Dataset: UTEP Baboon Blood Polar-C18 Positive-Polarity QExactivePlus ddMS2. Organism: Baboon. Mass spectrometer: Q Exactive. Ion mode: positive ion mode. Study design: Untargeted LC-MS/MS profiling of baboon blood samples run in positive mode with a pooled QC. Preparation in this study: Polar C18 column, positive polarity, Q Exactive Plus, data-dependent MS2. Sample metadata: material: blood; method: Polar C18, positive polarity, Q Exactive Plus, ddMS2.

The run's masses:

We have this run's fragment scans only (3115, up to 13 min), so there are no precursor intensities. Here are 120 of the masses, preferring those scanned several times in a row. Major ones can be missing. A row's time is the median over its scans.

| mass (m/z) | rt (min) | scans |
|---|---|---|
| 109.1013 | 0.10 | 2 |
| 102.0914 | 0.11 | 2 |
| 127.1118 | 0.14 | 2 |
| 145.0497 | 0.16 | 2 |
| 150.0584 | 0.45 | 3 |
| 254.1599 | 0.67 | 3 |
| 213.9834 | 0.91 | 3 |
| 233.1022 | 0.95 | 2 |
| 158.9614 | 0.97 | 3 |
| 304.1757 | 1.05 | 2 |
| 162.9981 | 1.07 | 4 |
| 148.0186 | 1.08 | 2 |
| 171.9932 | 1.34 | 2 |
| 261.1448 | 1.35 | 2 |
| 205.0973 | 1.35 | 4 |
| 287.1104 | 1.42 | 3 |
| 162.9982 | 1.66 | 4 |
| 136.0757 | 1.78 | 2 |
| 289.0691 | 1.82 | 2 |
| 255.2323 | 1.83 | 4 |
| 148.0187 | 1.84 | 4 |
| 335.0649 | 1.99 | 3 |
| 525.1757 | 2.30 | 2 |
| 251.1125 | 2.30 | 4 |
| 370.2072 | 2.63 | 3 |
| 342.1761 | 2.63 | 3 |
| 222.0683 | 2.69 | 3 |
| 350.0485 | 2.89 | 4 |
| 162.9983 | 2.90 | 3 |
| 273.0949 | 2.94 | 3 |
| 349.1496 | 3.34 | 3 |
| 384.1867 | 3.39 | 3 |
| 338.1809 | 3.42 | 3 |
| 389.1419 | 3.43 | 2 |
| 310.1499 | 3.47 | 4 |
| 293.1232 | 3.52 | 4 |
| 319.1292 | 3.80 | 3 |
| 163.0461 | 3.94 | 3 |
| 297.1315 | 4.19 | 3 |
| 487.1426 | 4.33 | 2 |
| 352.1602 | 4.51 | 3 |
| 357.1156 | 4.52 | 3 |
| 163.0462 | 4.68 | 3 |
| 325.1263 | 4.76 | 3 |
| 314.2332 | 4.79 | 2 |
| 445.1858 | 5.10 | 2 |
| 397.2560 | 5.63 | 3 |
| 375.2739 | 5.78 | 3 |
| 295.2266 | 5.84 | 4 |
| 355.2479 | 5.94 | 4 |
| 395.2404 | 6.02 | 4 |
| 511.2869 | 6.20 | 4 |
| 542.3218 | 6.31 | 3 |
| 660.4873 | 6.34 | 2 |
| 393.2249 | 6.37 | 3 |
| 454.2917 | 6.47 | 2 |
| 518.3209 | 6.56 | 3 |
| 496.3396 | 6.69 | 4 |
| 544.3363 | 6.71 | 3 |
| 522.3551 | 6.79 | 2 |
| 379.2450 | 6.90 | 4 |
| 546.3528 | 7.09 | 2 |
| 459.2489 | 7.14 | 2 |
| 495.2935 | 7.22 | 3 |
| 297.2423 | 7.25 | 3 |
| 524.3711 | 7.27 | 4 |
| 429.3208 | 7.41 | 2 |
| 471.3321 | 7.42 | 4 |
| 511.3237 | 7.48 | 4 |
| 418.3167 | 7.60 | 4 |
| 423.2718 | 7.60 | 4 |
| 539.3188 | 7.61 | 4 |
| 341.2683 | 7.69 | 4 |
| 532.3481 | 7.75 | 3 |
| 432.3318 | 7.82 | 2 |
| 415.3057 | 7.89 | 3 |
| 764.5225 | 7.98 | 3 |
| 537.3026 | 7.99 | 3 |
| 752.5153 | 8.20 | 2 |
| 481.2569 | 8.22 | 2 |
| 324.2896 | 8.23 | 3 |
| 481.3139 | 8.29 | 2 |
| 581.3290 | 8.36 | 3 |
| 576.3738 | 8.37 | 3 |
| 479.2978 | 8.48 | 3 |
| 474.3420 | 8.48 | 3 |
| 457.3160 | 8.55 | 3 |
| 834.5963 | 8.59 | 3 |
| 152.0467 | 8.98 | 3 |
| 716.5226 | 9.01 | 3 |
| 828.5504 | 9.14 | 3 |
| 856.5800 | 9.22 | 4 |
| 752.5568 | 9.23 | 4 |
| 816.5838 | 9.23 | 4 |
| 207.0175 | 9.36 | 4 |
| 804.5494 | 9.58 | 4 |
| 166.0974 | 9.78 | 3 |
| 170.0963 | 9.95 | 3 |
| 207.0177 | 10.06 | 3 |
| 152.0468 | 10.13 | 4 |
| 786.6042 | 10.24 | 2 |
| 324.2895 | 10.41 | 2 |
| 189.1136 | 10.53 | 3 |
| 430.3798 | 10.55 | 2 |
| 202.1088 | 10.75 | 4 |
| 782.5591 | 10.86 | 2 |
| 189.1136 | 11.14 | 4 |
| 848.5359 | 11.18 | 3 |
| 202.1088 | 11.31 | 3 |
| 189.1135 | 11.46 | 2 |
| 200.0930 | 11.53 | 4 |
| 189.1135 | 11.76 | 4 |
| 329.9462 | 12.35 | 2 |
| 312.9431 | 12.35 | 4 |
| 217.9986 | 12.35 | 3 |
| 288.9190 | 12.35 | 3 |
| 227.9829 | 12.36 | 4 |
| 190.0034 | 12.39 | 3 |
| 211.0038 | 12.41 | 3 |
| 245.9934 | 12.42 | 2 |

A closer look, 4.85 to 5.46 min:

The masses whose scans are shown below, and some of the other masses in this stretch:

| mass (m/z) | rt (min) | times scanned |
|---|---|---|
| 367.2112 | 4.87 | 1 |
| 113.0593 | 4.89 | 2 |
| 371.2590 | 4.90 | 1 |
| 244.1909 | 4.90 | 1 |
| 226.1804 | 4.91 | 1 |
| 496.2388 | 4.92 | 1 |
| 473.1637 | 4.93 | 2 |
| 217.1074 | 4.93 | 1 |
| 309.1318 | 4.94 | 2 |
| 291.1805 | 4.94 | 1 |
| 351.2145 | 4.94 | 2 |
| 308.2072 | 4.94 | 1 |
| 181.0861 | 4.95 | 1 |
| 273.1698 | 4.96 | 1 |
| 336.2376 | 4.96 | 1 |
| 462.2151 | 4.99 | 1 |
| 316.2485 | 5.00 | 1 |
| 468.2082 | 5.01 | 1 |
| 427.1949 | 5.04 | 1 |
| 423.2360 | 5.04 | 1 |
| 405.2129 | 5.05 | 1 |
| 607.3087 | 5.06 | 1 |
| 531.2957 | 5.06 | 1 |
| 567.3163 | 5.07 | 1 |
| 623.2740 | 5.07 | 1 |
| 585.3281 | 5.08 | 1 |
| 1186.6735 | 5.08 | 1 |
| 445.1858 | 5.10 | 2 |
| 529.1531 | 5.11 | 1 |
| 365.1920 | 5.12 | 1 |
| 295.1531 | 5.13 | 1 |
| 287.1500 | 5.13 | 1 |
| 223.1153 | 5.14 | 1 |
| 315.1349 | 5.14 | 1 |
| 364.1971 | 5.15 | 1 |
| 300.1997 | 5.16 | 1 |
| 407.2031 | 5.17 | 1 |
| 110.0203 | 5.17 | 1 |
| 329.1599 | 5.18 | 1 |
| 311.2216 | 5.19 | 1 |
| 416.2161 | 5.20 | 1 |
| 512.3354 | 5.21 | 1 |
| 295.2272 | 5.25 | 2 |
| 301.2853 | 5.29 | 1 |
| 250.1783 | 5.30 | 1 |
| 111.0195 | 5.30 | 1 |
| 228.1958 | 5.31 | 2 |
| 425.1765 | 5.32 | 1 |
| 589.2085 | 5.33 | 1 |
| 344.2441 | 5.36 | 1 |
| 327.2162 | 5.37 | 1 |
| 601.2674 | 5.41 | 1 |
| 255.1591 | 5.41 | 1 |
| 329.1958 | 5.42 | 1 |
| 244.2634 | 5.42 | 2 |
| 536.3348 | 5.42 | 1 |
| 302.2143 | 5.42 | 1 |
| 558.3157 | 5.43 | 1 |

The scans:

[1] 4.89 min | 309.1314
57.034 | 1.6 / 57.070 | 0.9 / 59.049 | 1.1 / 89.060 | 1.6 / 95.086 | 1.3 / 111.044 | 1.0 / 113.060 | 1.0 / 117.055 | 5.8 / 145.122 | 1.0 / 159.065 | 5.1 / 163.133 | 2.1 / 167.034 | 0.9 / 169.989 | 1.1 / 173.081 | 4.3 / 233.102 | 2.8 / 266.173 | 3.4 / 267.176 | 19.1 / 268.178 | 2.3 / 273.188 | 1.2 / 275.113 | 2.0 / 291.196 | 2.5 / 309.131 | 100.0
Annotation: Best ion formula, uncertain: C14H22NaO6+. The call may need more than this one scan.

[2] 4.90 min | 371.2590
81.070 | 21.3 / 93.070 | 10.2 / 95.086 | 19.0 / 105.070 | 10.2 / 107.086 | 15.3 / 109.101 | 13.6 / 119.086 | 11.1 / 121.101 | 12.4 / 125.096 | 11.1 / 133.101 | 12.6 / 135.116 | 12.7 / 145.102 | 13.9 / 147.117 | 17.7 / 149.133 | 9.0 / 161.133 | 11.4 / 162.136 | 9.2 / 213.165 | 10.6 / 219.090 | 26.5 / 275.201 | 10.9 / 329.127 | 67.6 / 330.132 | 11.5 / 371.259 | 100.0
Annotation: Best ion formula, uncertain: C24H35O3+. A better scan would help confirm this.
Peak formulas, by exact mass:
  m/z 81.070 C6H9+
  m/z 93.070 C7H9+
  m/z 95.086 C7H11+
  m/z 105.070 C8H9+
  m/z 107.086 C8H11+
  m/z 109.101 C8H13+
  m/z 119.086 C9H11+
  m/z 121.101 C9H13+
  m/z 125.096 C8H13O+
  m/z 133.101 C10H13+
  m/z 135.116 C10H15+
  m/z 145.102 C11H13+
  m/z 147.117 C11H15+
  m/z 149.133 C11H17+
  m/z 161.133 C12H17+
  m/z 213.165 C16H21+
  m/z 275.201 C18H27O2+
  m/z 371.259 C24H35O3+ (precursor)

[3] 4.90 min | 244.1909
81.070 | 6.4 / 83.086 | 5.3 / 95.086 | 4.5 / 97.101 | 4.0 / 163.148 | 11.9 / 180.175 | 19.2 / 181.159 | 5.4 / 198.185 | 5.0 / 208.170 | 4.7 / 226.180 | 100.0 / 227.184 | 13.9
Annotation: C13H26NO3+; most likely C13H25NO3 as [M+H]+. No structure assigned.
Candidates for C13H25NO3 [M+H]+, with the chance of each:
  13-amino-13-oxotridecanoic acid, NC(=O)CCCCCCCCCCCC(=O)O (in silico) (0.21)
  not listed (0.79)
Peak formulas, by exact mass:
  m/z 81.070 C6H9+
  m/z 83.086 C6H11+
  m/z 95.086 C7H11+
  m/z 97.101 C7H13+
  m/z 163.148 C12H19+
  m/z 180.175 C12H22N+
  m/z 181.159 C12H21O+
  m/z 198.185 C12H24NO+
  m/z 208.170 C13H22NO+
  m/z 226.180 C13H24NO2+

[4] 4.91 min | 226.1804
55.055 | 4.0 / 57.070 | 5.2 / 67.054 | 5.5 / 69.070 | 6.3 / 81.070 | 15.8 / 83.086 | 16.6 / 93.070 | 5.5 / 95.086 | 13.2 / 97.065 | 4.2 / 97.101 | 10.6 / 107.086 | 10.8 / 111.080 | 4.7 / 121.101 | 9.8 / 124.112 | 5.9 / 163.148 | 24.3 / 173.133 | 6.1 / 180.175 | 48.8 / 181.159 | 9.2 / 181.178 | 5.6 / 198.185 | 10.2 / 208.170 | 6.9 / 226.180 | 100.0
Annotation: Elutes with scan 3, and together they fit one molecule, C13H25NO3, as [M+H]+ there and [M+H-H2O]+ here. That would make the ion C13H24NO2+.
Peak formulas, by exact mass:
  m/z 55.055 C4H7+
  m/z 57.070 C4H9+
  m/z 67.054 C5H7+
  m/z 69.070 C5H9+
  m/z 81.070 C6H9+
  m/z 83.086 C6H11+
  m/z 93.070 C7H9+
  m/z 95.086 C7H11+
  m/z 97.065 C6H9O+
  m/z 97.101 C7H13+
  m/z 107.086 C8H11+
  m/z 111.080 C7H11O+
  m/z 121.101 C9H13+
  m/z 124.112 C8H14N+
  m/z 163.148 C12H19+
  m/z 173.133 C13H17+
  m/z 180.175 C12H22N+
  m/z 181.159 C12H21O+
  m/z 198.185 C12H24NO+
  m/z 208.170 C13H22NO+
  m/z 226.180 C13H24NO2+ (precursor)

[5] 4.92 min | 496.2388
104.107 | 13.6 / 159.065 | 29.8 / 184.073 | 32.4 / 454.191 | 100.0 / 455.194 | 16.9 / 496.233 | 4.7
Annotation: Neutral losses: C3H6 to 454.191. Low-mass fragments fit 159.065 C7H11O4+, 104.107 C5H14NO+. No formula scored well. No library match.

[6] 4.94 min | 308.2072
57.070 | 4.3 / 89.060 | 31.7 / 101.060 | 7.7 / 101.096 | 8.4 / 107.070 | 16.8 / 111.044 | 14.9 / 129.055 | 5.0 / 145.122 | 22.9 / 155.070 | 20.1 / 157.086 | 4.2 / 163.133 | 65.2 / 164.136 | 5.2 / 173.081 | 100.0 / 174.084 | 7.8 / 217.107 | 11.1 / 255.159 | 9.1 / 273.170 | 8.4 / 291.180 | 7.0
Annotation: The ion is C14H30NO6+.
Peak formulas, by exact mass:
  m/z 57.070 C4H9+
  m/z 89.060 C4H9O2+
  m/z 101.060 C5H9O2+
  m/z 101.096 C6H13O+
  m/z 107.070 C4H11O3+
  m/z 111.044 C6H7O2+
  m/z 129.055 C6H9O3+
  m/z 145.122 C8H17O2+
  m/z 155.070 C8H11O3+
  m/z 157.086 C8H13O3+
  m/z 163.133 C8H19O3+
  m/z 255.159 C14H23O4+
  m/z 273.170 C14H25O5+
  m/z 291.180 C14H27O6+

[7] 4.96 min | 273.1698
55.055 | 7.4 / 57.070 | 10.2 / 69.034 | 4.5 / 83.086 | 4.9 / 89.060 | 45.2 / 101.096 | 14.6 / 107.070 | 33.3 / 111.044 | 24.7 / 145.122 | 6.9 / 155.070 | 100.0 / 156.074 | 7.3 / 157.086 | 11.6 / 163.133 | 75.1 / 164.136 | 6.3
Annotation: Best ion formula, uncertain: C14H25O5+.
Candidates for C14H26O6 [M+H-H2O]+, with the chance of each:
  6-[2-(2-butoxyethoxy)ethoxy]-6-oxohexanoic acid, CCCCOCCOCCOC(=O)CCCCC(=O)O (0.14)
  not listed (0.86)
Peak formulas, by exact mass:
  m/z 55.055 C4H7+
  m/z 57.070 C4H9+
  m/z 69.034 C4H5O+
  m/z 83.086 C6H11+
  m/z 89.060 C4H9O2+
  m/z 101.096 C6H13O+
  m/z 107.070 C4H11O3+
  m/z 111.044 C6H7O2+
  m/z 145.122 C8H17O2+
  m/z 155.070 C8H11O3+
  m/z 157.086 C8H13O3+
  m/z 163.133 C8H19O3+

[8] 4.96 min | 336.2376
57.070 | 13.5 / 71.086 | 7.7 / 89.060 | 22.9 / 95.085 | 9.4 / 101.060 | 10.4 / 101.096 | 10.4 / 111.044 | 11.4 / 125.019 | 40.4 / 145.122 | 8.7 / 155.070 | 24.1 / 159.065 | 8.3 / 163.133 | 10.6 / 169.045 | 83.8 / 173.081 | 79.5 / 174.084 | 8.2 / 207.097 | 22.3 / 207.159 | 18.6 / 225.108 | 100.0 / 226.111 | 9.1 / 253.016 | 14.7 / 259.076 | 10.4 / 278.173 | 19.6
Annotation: Low-mass fragments fit 163.133 C8H19O3+, 145.122 C8H17O2+, 111.044 C6H7O2+, 101.096 C6H13O+, 101.060 C5H9O2+, 95.085 C7H11+, 89.060 C4H9O2+, 71.086 C5H11+, 57.070 C4H9+. Often a marker: 89.060 (polyethylene glycol unit); isomers are possible. No formula scored well. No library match.

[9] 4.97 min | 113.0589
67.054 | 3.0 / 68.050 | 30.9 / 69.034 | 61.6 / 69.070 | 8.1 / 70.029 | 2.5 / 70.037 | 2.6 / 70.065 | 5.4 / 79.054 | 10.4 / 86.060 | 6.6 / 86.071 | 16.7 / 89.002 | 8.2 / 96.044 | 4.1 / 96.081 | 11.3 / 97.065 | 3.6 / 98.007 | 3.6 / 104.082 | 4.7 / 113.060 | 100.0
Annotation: Neutral losses: CO2 to 69.070. Low-mass fragments fit 97.065 C6H9O+, 79.054 C6H7+, 69.070 C5H9+, 69.034 C4H5O+, 68.050 C4H6N+. No formula scored well. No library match.

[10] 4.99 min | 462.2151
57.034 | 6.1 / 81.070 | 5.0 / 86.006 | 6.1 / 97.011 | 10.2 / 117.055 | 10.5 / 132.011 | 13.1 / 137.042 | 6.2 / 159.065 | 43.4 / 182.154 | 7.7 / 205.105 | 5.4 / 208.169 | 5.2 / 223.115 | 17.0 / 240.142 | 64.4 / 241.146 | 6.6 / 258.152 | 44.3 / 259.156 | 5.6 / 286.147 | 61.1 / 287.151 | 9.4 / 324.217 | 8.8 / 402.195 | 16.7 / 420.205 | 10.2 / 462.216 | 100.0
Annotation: Neutral losses: C2H2O to 420.205, C2H4O2 to 402.195. Formula candidates: C21H36NO8S+, score 0.61. Under C21H36NO8S+: assigned ions: 420.205 C19H34NO7S+, 402.195 C19H32NO6S+, 324.217 C18H30NO4+, 286.147 C14H24NO3S+, 258.152 C13H24NO2S+, 240.142 C13H22NOS+, 223.115 C13H19OS+, 208.169 C13H22NO+, 205.105 C13H17S+, 182.154 C11H20NO+, 159.065 C7H11O4+, 137.042 C8H9S+, 132.011 C4H6NO2S+, 117.055 C5H9O3+, 97.011 C5H5S+, 86.006 C3H4NS+, 81.070 C6H9+, 57.034 C3H5O+. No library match.

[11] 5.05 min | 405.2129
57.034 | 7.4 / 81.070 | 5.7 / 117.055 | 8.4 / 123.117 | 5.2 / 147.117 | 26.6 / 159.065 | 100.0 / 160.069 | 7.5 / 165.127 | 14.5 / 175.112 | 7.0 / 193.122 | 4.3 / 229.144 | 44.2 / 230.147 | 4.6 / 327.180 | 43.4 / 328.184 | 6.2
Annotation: Best ion formula, uncertain: C19H33O9+.
Peak formulas, by exact mass:
  m/z 57.034 C3H5O+
  m/z 81.070 C6H9+
  m/z 117.055 C5H9O3+
  m/z 123.117 C9H15+
  m/z 147.117 C11H15+
  m/z 159.065 C7H11O4+
  m/z 165.127 C11H17O+
  m/z 175.112 C12H15O+
  m/z 193.122 C12H17O2+
  m/z 229.144 C12H21O4+
  m/z 327.180 C17H27O6+

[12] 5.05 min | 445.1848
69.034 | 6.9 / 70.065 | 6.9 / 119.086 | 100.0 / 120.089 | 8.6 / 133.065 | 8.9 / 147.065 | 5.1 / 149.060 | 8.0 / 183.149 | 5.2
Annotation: C24H29O8+; most likely C24H28O8 as [M+H]+. No structure assigned.
Peak formulas, by exact mass:
  m/z 69.034 C4H5O+
  m/z 119.086 C9H11+
  m/z 133.065 C9H9O+
  m/z 147.065 C6H11O4+
  m/z 149.060 C9H9O2+

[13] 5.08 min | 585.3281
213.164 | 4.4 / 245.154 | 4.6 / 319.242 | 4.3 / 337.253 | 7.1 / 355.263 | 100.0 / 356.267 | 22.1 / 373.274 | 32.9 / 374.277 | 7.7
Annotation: Cholic acid glucuronide, C30H48O11, [M+H]+, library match (level 2). SMILES CC(CCC(=O)O)C1CCC2C3C(O)CC4CC(OC5OC(C(=O)O)C(O)C(O)C5O)CCC4(C)C3CC(O)C12C Stereochemistry is not determined.
Peak formulas, by exact mass:
  m/z 213.164 C16H21+
  m/z 245.154 C16H21O2+
  m/z 319.242 C24H31+
  m/z 355.263 C24H35O2+
  m/z 373.274 C24H37O3+

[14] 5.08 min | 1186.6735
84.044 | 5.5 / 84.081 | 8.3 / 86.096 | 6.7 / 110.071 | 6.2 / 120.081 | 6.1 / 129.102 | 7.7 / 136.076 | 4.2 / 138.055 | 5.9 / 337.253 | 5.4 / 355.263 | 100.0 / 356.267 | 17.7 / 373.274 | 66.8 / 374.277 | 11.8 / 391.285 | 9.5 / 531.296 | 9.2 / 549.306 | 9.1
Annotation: Elutes with scan 13, and the two masses fit one molecule, C30H48O11, as [M+H]+ there and [2M+NH4]+ here. From this scan alone: [2M+NH4]+ of C30H48O11; a weak lead is CC(CCC(=O)O)C1CCC2C3C(OC4OC(C(=O)O)C(O)C(O)C4O)C(O)C4CC(O)CCC4(C)C3CCC12C or something close to it. This ion alone may not settle the call.
Peak formulas, by exact mass:
  m/z 84.044 C4H6NO+
  m/z 84.081 C5H10N+
  m/z 86.096 C5H12N+
  m/z 120.081 C8H10N+
  m/z 136.076 C8H10NO+
  m/z 138.055 C7H8NO2+
  m/z 337.253 C24H33O+
  m/z 355.263 C24H35O2+
  m/z 373.274 C24H37O3+
  m/z 391.285 C24H39O4+

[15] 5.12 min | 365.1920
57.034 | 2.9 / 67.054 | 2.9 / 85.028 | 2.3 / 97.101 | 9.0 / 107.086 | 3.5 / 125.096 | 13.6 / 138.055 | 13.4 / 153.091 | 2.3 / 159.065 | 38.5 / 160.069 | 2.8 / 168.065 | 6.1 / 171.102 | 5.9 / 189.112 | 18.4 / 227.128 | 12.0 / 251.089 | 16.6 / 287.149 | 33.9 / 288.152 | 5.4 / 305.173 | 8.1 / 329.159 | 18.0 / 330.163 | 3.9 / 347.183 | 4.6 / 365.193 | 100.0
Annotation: Formula candidates: C15H29N2O8+, score 0.82. The first would be C15H28N2O8 as [M+H]+. Under C15H29N2O8+: peaks explained: 287.149 C14H23O6+, 227.128 C12H19O4+, 189.112 C9H17O4+, 171.102 C9H15O3+, 168.065 C8H10NO3+, 159.065 C7H11O4+, 153.091 C9H13O2+, 138.055 C7H8NO2+, 125.096 C8H13O+, 107.086 C8H11+, 97.101 C7H13+, 85.028 C4H5O2+, 67.054 C5H7+, 57.034 C3H5O+. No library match.

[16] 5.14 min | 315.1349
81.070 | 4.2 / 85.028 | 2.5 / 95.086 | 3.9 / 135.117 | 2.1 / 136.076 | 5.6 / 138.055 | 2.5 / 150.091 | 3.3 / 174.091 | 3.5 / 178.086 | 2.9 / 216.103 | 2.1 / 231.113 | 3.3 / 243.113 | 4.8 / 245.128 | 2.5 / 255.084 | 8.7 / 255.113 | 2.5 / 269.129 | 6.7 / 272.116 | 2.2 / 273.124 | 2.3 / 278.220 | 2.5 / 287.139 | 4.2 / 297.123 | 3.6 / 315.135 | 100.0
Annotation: Best ion formula, uncertain: C17H19N2O4+.
Peak formulas, by exact mass:
  m/z 81.070 C6H9+
  m/z 85.028 C4H5O2+
  m/z 95.086 C7H11+
  m/z 135.117 C10H15+
  m/z 136.076 C8H10NO+
  m/z 138.055 C7H8NO2+
  m/z 150.091 C9H12NO+
  m/z 174.091 C11H12NO+
  m/z 178.086 C10H12NO2+
  m/z 216.103 C13H14NO2+
  m/z 231.113 C13H15N2O2+
  m/z 243.113 C14H15N2O2+
  m/z 245.128 C14H17N2O2+
  m/z 255.113 C15H15N2O2+
  m/z 269.129 C16H17N2O2+
  m/z 272.116 C15H16N2O3+•
  m/z 273.124 C15H17N2O3+
  m/z 287.139 C16H19N2O3+
  m/z 297.123 C17H17N2O3+
  m/z 315.135 C17H19N2O4+ (precursor)

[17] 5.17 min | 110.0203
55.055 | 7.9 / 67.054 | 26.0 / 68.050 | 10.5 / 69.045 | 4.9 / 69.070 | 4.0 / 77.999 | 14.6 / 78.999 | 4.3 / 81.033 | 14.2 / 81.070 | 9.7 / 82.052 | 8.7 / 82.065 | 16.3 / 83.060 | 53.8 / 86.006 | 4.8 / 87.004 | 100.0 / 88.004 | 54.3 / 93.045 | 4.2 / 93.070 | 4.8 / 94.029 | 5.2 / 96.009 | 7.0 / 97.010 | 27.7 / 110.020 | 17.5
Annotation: Reads as inorganic or metal-containing ion.

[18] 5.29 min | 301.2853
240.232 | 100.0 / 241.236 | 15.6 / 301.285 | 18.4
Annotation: [M+H]+ of C17H36N2O2; probably lauramidopropyl dimethylamine oxide, CCCCCCCCCCCC(=O)NCCC[N+](C)(C)[O-] or a near isomer. Likely class: Fatty Acyls.
Peak formulas, by exact mass:
  m/z 240.232 C15H30NO+
  m/z 301.285 C17H37N2O2+ (precursor)

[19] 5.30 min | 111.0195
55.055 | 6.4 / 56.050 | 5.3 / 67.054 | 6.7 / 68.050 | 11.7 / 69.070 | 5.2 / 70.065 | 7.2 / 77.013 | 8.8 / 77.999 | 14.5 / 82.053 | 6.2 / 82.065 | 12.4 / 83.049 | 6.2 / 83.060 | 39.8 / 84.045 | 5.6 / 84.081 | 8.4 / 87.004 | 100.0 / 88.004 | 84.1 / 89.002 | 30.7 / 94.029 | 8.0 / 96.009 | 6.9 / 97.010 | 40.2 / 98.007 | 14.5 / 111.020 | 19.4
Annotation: No formula scored well. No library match.

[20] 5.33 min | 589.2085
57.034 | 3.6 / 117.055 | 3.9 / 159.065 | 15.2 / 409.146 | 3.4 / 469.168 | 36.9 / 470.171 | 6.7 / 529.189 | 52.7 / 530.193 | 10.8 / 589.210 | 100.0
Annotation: [M+Na]+ of C24H38O15; a weak lead is CC(=O)OCC(COCC(COC(C)=O)OC(COCC(COC(C)=O)OC(C)=O)COC(C)=O)OC(C)=O or something close to it.
Candidates for C24H38O15 [M+Na]+, with the chance of each:
  CC(=O)OCC(COCC(COC(C)=O)OC(COCC(COC(C)=O)OC(C)=O)COC(C)=O)OC(C)=O (0.13)
  CC(=O)OCC(COC(C)=O)OCC(COC(COC(C)=O)COC(C)=O)OCC(COC(C)=O)OC(C)=O (0.07)
  CC(=O)OCC(COCC(COCC(COC(C)=O)OC(C)=O)OCC(COC(C)=O)OC(C)=O)OC(C)=O (in silico) (0.06)
  not listed (0.74)
Peak formulas, by exact mass:
  m/z 57.034 C3H5O+
  m/z 117.055 C5H9O3+
  m/z 159.065 C7H11O4+
  m/z 409.146 C18H26NaO9+
  m/z 469.168 C20H30NaO11+
  m/z 529.189 C22H34NaO13+
  m/z 589.210 C24H38NaO15+ (precursor)

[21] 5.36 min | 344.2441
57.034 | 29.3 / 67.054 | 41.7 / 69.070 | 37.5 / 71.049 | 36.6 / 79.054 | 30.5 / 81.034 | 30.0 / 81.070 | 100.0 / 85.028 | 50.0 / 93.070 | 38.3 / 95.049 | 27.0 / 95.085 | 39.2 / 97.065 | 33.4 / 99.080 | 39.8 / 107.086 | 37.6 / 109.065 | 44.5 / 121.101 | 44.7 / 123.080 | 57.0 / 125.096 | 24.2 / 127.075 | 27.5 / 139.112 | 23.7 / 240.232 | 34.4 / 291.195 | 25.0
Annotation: The ion is C18H34NO5+.
Peak formulas, by exact mass:
  m/z 57.034 C3H5O+
  m/z 67.054 C5H7+
  m/z 69.070 C5H9+
  m/z 71.049 C4H7O+
  m/z 79.054 C6H7+
  m/z 81.034 C5H5O+
  m/z 81.070 C6H9+
  m/z 85.028 C4H5O2+
  m/z 93.070 C7H9+
  m/z 95.049 C6H7O+
  m/z 95.085 C7H11+
  m/z 97.065 C6H9O+
  m/z 99.080 C6H11O+
  m/z 107.086 C8H11+
  m/z 109.065 C7H9O+
  m/z 121.101 C9H13+
  m/z 123.080 C8H11O+
  m/z 125.096 C8H13O+
  m/z 127.075 C7H11O2+
  m/z 139.112 C9H15O+
  m/z 240.232 C15H30NO+
  m/z 291.195 C18H27O3+

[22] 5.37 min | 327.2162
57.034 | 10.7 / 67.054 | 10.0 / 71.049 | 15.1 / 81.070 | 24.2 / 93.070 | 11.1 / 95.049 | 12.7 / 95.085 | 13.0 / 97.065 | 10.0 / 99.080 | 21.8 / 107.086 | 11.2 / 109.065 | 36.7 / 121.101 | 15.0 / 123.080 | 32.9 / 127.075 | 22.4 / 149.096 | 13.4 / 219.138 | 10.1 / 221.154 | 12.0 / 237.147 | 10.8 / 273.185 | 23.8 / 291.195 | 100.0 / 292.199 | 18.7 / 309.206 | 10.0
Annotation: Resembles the [M+H-H2O]+ spectrum of FA 18:2;O3 (m/z 311.2217); the precursor differs by +O. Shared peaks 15, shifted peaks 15. Ion formula C18H31O5+. Treat the relationship as a lead only.
Peak formulas, by exact mass:
  m/z 67.054 C5H7+
  m/z 71.049 C4H7O+
  m/z 81.070 C6H9+
  m/z 93.070 C7H9+
  m/z 95.049 C6H7O+
  m/z 95.085 C7H11+
  m/z 97.065 C6H9O+
  m/z 99.080 C6H11O+
  m/z 107.086 C8H11+
  m/z 109.065 C7H9O+
  m/z 121.101 C9H13+
  m/z 123.080 C8H11O+
  m/z 127.075 C7H11O2+
  m/z 149.096 C10H13O+
  m/z 273.185 C18H25O2+
  m/z 291.195 C18H27O3+
  m/z 309.206 C18H29O4+

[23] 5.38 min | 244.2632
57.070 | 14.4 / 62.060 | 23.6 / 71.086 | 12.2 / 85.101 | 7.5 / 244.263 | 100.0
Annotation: The ion is C15H34NO+.
Peak formulas, by exact mass:
  m/z 57.070 C4H9+
  m/z 62.060 C2H8NO+
  m/z 71.086 C5H11+
  m/z 85.101 C6H13+
  m/z 244.263 C15H34NO+ (precursor)

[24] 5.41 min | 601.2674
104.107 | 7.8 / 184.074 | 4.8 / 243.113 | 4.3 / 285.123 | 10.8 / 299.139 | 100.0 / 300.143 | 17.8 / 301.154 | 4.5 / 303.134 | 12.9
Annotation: The ion is C33H37N4O7+.
Peak formulas, by exact mass:
  m/z 104.107 C5H14NO+
  m/z 243.113 C14H15N2O2+
  m/z 285.123 C16H17N2O3+
  m/z 299.139 C17H19N2O3+
  m/z 301.154 C17H21N2O3+
  m/z 303.134 C16H19N2O4+

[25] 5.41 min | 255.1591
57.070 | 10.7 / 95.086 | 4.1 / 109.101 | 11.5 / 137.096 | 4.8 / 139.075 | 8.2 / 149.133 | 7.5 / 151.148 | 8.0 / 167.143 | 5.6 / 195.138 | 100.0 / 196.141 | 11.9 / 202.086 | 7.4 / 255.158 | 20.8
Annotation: The ion is C14H23O4+.
Peak formulas, by exact mass:
  m/z 57.070 C4H9+
  m/z 95.086 C7H11+
  m/z 109.101 C8H13+
  m/z 137.096 C9H13O+
  m/z 139.075 C8H11O2+
  m/z 149.133 C11H17+
  m/z 151.148 C11H19+
  m/z 167.143 C11H19O+
  m/z 195.138 C12H19O2+
  m/z 255.158 C14H23O4+ (precursor)

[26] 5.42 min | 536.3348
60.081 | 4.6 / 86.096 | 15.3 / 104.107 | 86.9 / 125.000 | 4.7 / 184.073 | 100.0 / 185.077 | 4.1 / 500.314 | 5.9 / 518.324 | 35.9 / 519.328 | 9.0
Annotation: Tentatively the lipid LPC 18:2;O (C26H50NO8P, [M+H]+).
Peak formulas, by exact mass:
  m/z 60.081 C3H10N+
  m/z 86.096 C5H12N+
  m/z 104.107 C5H14NO+
  m/z 125.000 C2H6O4P+
  m/z 184.073 C5H15NO4P+
  m/z 500.314 C26H47NO6P+
  m/z 518.324 C26H49NO7P+

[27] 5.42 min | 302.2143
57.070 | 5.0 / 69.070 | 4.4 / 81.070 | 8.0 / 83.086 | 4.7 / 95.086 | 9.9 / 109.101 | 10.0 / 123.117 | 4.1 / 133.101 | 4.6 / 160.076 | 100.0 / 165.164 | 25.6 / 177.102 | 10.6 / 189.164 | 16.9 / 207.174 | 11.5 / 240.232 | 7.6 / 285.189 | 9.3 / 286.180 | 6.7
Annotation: The ion is C16H32NO2S+. A better scan would help confirm this.

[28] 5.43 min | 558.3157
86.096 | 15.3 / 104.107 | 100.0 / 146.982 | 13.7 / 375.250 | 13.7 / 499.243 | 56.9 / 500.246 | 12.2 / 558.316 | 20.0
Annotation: Appears at about the same time as scan 26, and the two masses fit one molecule, C26H50NO8P, as [M+H]+ there and [M+Na]+ here. The ion is then C26H50NNaO8P+.
Peak formulas, by exact mass:
  m/z 86.096 C5H12N+
  m/z 104.107 C5H14NO+
  m/z 146.982 C2H5NaO4P+
  m/z 375.250 C21H36NaO4+
  m/z 499.243 C23H41NaO8P+
  m/z 558.316 C26H50NNaO8P+ (precursor)

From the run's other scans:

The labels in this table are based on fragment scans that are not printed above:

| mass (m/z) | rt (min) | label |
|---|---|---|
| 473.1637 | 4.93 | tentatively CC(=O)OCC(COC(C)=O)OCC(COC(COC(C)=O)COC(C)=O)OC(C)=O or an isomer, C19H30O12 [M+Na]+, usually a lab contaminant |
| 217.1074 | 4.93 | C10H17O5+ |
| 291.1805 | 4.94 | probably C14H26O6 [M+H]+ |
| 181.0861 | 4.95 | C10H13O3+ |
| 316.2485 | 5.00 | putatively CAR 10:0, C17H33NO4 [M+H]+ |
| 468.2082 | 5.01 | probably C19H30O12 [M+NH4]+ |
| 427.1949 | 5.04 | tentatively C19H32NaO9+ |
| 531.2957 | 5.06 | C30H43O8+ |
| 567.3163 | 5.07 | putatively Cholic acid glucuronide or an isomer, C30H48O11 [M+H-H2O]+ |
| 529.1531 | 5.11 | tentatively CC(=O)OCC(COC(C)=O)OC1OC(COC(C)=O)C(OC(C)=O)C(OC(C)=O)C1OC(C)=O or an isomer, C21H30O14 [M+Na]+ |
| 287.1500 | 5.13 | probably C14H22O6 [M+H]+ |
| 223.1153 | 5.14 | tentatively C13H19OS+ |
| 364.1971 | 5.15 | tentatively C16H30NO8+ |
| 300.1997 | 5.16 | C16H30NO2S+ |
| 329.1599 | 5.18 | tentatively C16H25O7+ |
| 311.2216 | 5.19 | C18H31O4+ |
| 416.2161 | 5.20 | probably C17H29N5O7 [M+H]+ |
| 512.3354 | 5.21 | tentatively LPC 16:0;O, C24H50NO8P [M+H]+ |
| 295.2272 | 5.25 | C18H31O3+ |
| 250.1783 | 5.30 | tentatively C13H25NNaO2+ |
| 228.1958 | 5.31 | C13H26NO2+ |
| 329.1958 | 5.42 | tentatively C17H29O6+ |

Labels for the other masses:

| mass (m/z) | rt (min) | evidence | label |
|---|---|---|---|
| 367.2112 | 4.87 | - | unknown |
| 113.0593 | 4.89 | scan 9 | unknown |
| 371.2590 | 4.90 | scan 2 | tentatively C24H35O3+ |
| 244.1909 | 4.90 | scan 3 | probably C13H25NO3 [M+H]+ |
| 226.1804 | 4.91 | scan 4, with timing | probably [M+H-H2O]+ of the molecule that gives 244.1909 (C13H25NO3) |
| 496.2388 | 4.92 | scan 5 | unknown |
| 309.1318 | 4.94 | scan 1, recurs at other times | tentatively C14H22NaO6+ (perhaps background, or a peak's tail) |
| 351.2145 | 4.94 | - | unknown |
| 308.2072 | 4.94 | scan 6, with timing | probably [M+NH4]+ of the molecule that gives 291.1805 (C14H26O6) |
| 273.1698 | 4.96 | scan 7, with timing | probably [M+H-H2O]+ of the molecule that gives 291.1805 (C14H26O6) |
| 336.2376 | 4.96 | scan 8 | unknown |
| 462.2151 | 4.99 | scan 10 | unknown |
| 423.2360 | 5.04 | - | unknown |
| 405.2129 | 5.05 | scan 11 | tentatively C19H33O9+ |
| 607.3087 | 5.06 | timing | probably [M+Na]+ of the molecule that gives 585.3281 (putatively Cholic acid glucuronide or an isomer) |
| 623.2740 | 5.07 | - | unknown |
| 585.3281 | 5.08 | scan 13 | putatively Cholic acid glucuronide or an isomer, C30H48O11 [M+H]+ |
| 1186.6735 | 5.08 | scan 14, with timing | tentatively CC(CCC(=O)O)C1CCC2C3C(OC4OC(C(=O)O)C(O)C(O)C4O)C(O)C4CC(O)CCC4(C)C3CCC12C or an isomer, C30H48O11 [2M+NH4]+, though it may just be [2M+NH4]+ of the molecule that gives 585.3281 (putatively Cholic acid glucuronide or an isomer) |
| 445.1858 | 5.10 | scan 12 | probably C24H28O8 [M+H]+ |
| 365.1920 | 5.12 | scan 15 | unknown |
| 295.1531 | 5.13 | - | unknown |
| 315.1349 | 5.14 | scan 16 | tentatively C17H19N2O4+ |
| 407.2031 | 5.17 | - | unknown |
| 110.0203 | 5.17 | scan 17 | probably an inorganic or metal-containing ion |
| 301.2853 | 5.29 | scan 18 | likely lauramidopropyl dimethylamine oxide or an isomer, C17H36N2O2 [M+H]+, usually a lab contaminant |
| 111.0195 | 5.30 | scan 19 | unknown |
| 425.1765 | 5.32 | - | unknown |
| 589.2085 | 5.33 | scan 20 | tentatively CC(=O)OCC(COCC(COC(C)=O)OC(COCC(COC(C)=O)OC(C)=O)COC(C)=O)OC(C)=O or an isomer, C24H38O15 [M+Na]+, usually a lab contaminant |
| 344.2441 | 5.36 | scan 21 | C18H34NO5+ |
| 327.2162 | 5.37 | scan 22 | C18H31O5+ |
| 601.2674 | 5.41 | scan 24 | C33H37N4O7+ |
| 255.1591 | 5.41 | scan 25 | C14H23O4+ |
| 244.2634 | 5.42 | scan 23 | C15H34NO+ |
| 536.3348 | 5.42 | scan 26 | tentatively LPC 18:2;O, C26H50NO8P [M+H]+ |
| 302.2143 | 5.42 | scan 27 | probably C16H32NO2S+ |
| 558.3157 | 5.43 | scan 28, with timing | probably [M+Na]+ of the molecule that gives 536.3348 (tentatively LPC 18:2;O) |

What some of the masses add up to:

- At 4.90 min, 2 masses probably come from one molecule, C13H25NO3: 244.1909 [M+H]+ and 226.1804 [M+H-H2O]+.
- At 4.94 min, 3 masses probably come from one molecule, C14H26O6: 291.1805 [M+H]+, 308.2072 [M+NH4]+ and 273.1698 [M+H-H2O]+.
- At 5.08 min, 2 masses probably come from one molecule, putatively Cholic acid glucuronide or an isomer (C30H48O11): 585.3281 [M+H]+ and 607.3087 [M+Na]+.
- At 5.42 min, 2 masses probably come from one molecule, tentatively LPC 18:2;O (C26H50NO8P): 536.3348 [M+H]+ and 558.3157 [M+Na]+.